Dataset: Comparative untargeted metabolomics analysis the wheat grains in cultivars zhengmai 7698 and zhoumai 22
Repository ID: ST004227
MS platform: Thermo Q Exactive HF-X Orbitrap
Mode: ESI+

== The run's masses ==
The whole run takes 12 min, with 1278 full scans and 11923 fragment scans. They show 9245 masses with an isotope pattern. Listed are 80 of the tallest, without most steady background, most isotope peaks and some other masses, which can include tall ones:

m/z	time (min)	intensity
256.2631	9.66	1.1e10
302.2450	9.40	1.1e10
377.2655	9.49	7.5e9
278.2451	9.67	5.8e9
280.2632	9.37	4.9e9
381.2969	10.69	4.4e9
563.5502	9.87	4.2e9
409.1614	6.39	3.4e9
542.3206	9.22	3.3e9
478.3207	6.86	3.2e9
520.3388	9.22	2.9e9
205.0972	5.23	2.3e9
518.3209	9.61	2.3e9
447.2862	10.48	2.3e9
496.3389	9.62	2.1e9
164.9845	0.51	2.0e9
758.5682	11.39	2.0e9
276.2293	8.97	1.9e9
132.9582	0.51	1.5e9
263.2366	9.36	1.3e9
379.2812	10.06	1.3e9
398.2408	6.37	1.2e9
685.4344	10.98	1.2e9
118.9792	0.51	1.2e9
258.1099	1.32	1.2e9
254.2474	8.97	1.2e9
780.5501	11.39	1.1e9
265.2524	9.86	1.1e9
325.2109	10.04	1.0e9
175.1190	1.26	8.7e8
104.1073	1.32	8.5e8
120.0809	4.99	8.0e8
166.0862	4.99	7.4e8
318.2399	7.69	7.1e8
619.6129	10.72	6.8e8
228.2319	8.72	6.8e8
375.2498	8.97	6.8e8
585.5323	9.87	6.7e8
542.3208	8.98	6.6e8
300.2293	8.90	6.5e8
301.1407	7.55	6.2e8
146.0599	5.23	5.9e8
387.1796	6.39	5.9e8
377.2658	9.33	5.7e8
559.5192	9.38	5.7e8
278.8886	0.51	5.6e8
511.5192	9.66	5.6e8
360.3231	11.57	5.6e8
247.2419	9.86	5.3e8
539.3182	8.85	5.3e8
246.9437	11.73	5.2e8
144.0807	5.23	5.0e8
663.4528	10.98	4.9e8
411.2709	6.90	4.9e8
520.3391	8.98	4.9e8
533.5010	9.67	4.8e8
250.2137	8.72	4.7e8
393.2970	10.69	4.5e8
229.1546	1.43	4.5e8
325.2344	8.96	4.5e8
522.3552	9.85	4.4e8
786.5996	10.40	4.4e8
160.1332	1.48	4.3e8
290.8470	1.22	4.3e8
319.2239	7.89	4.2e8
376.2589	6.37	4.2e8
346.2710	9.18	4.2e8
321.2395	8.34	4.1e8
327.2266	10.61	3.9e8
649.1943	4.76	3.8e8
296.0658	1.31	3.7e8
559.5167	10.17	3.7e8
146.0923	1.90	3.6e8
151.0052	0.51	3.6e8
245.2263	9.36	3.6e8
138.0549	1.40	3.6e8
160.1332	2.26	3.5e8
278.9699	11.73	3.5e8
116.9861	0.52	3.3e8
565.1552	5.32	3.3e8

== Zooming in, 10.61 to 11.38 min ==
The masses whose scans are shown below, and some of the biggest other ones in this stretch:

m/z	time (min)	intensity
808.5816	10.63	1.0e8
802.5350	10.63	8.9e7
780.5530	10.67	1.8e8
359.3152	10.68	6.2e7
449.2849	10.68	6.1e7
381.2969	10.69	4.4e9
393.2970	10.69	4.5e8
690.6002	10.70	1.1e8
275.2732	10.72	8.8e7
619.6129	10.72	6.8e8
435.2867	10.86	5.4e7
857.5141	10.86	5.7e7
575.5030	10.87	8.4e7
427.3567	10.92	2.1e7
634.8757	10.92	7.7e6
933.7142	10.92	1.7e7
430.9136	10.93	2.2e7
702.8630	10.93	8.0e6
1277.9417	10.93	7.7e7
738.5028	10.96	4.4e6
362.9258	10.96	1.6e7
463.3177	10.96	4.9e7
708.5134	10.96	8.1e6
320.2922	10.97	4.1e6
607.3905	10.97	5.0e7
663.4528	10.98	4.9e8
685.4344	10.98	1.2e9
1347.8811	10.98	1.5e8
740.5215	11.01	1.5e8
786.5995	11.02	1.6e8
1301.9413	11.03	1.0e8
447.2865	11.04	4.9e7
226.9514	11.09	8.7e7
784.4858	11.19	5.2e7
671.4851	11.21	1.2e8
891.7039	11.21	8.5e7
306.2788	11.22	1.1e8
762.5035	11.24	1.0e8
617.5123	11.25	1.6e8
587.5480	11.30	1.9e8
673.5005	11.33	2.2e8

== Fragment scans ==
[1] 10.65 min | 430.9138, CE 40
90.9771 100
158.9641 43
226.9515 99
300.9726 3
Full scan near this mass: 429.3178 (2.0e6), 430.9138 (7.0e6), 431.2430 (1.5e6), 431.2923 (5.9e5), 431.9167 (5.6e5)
Likely salt cluster ion.

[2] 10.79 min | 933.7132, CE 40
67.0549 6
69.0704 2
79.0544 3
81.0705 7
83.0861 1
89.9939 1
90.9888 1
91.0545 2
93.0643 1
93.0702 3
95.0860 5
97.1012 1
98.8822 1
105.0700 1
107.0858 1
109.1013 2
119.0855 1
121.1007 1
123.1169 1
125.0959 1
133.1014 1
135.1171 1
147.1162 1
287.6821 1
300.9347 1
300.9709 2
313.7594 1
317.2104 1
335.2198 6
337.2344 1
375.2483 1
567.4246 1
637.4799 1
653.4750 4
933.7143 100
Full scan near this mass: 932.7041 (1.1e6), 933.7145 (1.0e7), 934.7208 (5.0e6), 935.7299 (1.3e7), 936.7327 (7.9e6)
Best ion formula, uncertain: C57H98NaO8+.
Peak assignments:
- 933.7143: precursor
- 653.4750: C39H66NaO6+
- 637.4799: C39H66NaO5+
- 337.2344: C18H34NaO4+
- 335.2198: C18H32NaO4+
- 135.1171: C10H15+
- 133.1014: C10H13+
- 125.0959: C8H13O+
- 123.1169: C9H15+
- 121.1007: C9H13+
- 119.0855: C9H11+
- 109.1013: C8H13+
- 107.0858: C8H11+
- 105.0700: C8H9+
- 97.1012: C7H13+
- 95.0860: C7H11+
- 93.0702: C7H9+
- 91.0545: C7H7+
- 83.0861: C6H11+
- 81.0705: C6H9+
- 79.0544: C6H7+
- 69.0704: C5H9+
- 67.0549: C5H7+

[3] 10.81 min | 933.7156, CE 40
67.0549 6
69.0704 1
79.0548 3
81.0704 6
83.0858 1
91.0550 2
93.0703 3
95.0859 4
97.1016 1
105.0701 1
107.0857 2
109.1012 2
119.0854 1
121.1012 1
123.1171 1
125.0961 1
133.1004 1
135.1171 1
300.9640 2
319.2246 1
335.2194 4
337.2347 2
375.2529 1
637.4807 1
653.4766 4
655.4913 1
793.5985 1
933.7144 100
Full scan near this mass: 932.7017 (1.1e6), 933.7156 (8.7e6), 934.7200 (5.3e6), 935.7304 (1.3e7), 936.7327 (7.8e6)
Best ion formula, uncertain: C57H98NaO8+.
Peak assignments:
- 933.7144: precursor
- 655.4913: C39H68NaO6+
- 637.4807: C39H66NaO5+
- 337.2347: C18H34NaO4+
- 335.2194: C18H32NaO4+
- 319.2246: C18H32NaO3+
- 135.1171: C10H15+
- 125.0961: C8H13O+
- 123.1171: C9H15+
- 121.1012: C9H13+
- 119.0854: C9H11+
- 109.1012: C8H13+
- 107.0857: C8H11+
- 105.0701: C8H9+
- 97.1016: C7H13+
- 95.0859: C7H11+
- 93.0703: C7H9+
- 91.0550: C7H7+
- 83.0858: C6H11+
- 81.0704: C6H9+
- 79.0548: C6H7+
- 69.0704: C5H9+
- 67.0549: C5H7+

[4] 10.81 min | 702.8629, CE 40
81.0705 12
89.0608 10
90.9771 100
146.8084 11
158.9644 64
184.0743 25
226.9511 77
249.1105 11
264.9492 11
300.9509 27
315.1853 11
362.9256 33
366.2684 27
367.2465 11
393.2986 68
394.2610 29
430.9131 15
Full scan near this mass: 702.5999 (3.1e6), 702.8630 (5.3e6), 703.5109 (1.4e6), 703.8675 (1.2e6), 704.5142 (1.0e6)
Likely salt cluster ion. A better scan would help confirm this. The spectrum may be mixed.

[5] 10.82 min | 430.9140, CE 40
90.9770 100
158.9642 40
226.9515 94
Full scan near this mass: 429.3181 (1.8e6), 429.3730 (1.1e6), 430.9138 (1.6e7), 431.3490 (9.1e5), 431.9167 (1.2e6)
Likely salt cluster ion.

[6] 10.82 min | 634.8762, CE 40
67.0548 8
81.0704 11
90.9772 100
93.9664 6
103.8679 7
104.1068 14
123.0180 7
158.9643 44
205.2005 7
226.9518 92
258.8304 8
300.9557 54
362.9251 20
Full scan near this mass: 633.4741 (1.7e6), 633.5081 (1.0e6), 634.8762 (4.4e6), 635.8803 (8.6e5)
Likely salt cluster ion.

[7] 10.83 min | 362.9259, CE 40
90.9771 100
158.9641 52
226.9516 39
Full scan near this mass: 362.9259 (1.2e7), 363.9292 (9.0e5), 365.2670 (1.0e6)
Likely salt cluster ion.

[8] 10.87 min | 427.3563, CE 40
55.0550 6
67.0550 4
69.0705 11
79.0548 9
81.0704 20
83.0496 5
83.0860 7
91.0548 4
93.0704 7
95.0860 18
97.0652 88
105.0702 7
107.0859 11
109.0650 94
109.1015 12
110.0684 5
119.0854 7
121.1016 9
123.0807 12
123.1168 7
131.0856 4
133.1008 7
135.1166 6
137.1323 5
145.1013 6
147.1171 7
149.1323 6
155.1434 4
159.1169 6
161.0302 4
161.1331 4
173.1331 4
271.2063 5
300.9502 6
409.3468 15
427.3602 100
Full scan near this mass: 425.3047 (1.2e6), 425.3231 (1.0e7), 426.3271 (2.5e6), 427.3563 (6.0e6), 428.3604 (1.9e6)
The ion is C29H47O2+.
Peak assignments:
- 427.3602: precursor
- 409.3468: C29H45O+ loss of H2O
- 271.2063: C19H27O+
- 173.1331: C13H17+
- 161.1331: C12H17+
- 159.1169: C12H15+
- 149.1323: C11H17+
- 147.1171: C11H15+
- 145.1013: C11H13+
- 137.1323: C10H17+
- 135.1166: C10H15+
- 133.1008: C10H13+
- 131.0856: C10H11+
- 123.1168: C9H15+
- 123.0807: C8H11O+
- 121.1016: C9H13+
- 119.0854: C9H11+
- 109.1015: C8H13+
- 109.0650: C7H9O+
- 107.0859: C8H11+
- 105.0702: C8H9+
- 97.0652: C6H9O+
- 95.0860: C7H11+
- 93.0704: C7H9+
- 91.0548: C7H7+
- 83.0860: C6H11+
- 83.0496: C5H7O+
- 81.0704: C6H9+
- 79.0548: C6H7+
- 69.0705: C5H9+
- 55.0550: C4H7+

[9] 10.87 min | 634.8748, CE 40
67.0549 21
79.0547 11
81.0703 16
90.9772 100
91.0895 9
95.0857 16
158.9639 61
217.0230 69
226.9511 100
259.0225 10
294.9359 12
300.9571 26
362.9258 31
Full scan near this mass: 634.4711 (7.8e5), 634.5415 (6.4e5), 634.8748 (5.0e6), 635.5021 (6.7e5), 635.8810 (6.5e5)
Likely salt cluster ion.

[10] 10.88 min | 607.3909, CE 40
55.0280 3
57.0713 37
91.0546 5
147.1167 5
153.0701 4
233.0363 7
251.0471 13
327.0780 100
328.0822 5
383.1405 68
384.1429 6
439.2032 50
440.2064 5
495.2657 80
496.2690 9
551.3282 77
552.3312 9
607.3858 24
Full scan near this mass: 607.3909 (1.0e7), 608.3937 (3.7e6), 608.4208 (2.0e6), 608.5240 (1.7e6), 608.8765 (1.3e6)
C38H56O4P+; most likely C38H55O4P as [M+H]+. No structure assigned.
Possible structures for C38H55O4P [M+H]+ (probability):
- CC(C)(C)c1ccc(OP(=O)(Oc2ccc(C(C)(C)C)cc2C(C)(C)C)Oc2ccc(C(C)(C)C)cc2C(C)(C)C)cc1 (in silico) 15%
- (2-tert-butylphenyl) bis(2,4-ditert-butylphenyl) phosphate, CC(C)(C)c1ccc(OP(=O)(Oc2ccccc2C(C)(C)C)Oc2ccc(C(C)(C)C)cc2C(C)(C)C)c(C(C)(C)C)c1 14%
- something else 71%
Peak assignments:
- 607.3858: precursor
- 551.3282: C34H48O4P+ loss of C4H8
- 495.2657: C30H40O4P+
- 439.2032: C26H32O4P+
- 383.1405: C22H24O4P+
- 327.0780: C18H16O4P+
- 251.0471: C12H12O4P+
- 233.0363: C12H10O3P+
- 147.1167: C11H15+
- 91.0546: C7H7+

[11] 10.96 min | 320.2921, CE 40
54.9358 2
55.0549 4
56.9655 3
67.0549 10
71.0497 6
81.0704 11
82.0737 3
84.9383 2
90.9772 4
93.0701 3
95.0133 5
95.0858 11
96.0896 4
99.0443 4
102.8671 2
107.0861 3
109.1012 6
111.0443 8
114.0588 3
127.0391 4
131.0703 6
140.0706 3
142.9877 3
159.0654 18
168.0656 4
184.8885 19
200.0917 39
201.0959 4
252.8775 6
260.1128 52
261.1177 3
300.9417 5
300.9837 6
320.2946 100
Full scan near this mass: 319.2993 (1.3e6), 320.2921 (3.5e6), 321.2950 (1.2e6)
The ion is C19H39NNaO+. This ion alone may not settle the call.

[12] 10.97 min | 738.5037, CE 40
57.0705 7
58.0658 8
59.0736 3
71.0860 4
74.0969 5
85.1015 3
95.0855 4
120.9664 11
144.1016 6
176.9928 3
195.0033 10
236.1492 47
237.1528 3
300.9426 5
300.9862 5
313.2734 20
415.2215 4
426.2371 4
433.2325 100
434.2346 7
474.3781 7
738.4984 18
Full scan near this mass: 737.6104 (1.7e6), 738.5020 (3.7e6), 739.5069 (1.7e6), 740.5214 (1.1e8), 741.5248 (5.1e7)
Likely LNAPE 16:0/N-18:2, CCCCCC=CCC=CCCCCCCCC(=O)NCCOP(=O)(O)OCC(O)COC(=O)CCCCCCCCCCCCCCC or a close isomer (C39H74NO8P, [M+Na]+).
Peak assignments:
- 738.4984: precursor
- 433.2325: C19H39NaO7P+
- 426.2371: C20H38NNaO5P+
- 313.2734: C19H37O3+
- 236.1492: C10H22NO5+
- 195.0033: C3H9NaO6P+
- 144.1016: C7H14NO2+
- 95.0855: C7H11+
- 74.0969: C4H12N+
- 71.0860: C5H11+
- 58.0658: C3H8N+
- 57.0705: C4H9+

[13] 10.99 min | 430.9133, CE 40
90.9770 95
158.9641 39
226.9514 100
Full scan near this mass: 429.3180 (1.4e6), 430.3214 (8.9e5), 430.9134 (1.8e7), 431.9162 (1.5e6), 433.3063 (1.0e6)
Likely salt cluster ion.

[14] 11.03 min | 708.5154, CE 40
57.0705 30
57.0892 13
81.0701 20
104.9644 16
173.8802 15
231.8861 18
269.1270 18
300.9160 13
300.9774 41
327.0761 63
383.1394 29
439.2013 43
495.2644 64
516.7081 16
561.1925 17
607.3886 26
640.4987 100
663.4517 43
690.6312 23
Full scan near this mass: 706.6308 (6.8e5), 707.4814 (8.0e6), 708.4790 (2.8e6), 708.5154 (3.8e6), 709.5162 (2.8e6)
Low-mass fragments fit 81.0701 C6H9+, 57.0705 C4H9+. No confident formula. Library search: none.

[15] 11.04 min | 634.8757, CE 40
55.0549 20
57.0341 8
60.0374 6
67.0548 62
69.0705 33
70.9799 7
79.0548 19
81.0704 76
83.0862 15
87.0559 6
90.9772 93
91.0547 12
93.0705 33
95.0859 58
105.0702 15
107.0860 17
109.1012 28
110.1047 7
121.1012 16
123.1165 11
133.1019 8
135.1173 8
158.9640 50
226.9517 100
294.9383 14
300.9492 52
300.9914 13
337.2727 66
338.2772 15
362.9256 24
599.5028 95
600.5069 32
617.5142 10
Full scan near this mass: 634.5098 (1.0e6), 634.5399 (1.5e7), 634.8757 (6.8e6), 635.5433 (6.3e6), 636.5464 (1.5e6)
Likely salt cluster ion. A better scan would help confirm this. The spectrum may be mixed.

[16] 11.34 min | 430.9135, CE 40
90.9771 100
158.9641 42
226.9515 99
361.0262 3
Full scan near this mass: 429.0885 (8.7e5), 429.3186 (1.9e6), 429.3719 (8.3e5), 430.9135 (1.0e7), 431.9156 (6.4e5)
Likely salt cluster ion.

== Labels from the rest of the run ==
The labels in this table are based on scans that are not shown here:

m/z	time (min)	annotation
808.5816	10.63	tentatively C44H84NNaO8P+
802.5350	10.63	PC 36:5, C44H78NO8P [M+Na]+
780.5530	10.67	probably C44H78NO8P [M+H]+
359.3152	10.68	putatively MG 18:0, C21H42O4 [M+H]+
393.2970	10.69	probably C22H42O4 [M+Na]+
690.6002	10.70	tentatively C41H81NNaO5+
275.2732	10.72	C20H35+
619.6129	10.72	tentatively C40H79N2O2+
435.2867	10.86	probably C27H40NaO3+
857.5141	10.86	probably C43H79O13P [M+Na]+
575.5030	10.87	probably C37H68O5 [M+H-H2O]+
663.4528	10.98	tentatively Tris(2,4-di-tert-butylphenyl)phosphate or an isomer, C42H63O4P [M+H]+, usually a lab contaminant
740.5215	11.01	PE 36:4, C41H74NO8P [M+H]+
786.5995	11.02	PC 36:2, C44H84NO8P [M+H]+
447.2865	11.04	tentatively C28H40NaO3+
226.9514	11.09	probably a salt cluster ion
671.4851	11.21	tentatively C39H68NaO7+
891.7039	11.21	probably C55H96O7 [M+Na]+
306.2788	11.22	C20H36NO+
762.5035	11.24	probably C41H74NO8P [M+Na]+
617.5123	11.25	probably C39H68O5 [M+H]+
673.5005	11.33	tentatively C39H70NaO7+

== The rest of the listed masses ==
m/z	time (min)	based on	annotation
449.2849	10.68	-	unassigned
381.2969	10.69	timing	probably [M+Na]+ of the molecule that gives 359.3152 (putatively MG 18:0)
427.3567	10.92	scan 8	C29H47O2+
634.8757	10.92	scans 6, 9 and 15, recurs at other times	probably a salt cluster ion (perhaps background, or a peak's tail)
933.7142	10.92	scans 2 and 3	tentatively C57H98NaO8+
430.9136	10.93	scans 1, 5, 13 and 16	probably a salt cluster ion
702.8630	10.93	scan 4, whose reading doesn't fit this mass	unassigned
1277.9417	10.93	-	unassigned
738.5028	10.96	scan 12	likely LNAPE 16:0/N-18:2 or an isomer, C39H74NO8P [M+Na]+
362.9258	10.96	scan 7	probably a salt cluster ion
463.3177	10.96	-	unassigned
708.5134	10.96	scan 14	unassigned
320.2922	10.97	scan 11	probably C19H39NNaO+
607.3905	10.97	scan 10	probably C38H55O4P [M+H]+
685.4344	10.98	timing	probably [M+Na]+ of the molecule that gives 663.4528 (tentatively Tris(2,4-di-tert-butylphenyl)phosphate or an isomer), usually a lab contaminant
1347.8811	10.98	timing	probably [2M+Na]+ of the molecule that gives 663.4528 (tentatively Tris(2,4-di-tert-butylphenyl)phosphate or an isomer), usually a lab contaminant
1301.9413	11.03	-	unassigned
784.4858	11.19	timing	probably [M+2Na-H]+ of the molecule that gives 762.5035 (C41H74NO8P)
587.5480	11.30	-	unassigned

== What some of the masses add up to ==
- At 10.68 min, 2 masses probably come from one molecule, putatively MG 18:0 (C21H42O4): 359.3152 [M+H]+ and 381.2969 [M+Na]+.
- At 10.98 min, 3 masses probably come from one molecule, tentatively Tris(2,4-di-tert-butylphenyl)phosphate or an isomer (C42H63O4P), usually a lab contaminant: 663.4528 [M+H]+, 685.4344 [M+Na]+ and 1347.8811 [2M+Na]+.
- At 11.24 min, 2 masses probably come from one molecule, C41H74NO8P: 762.5035 [M+Na]+ and 784.4858 [M+2Na-H]+.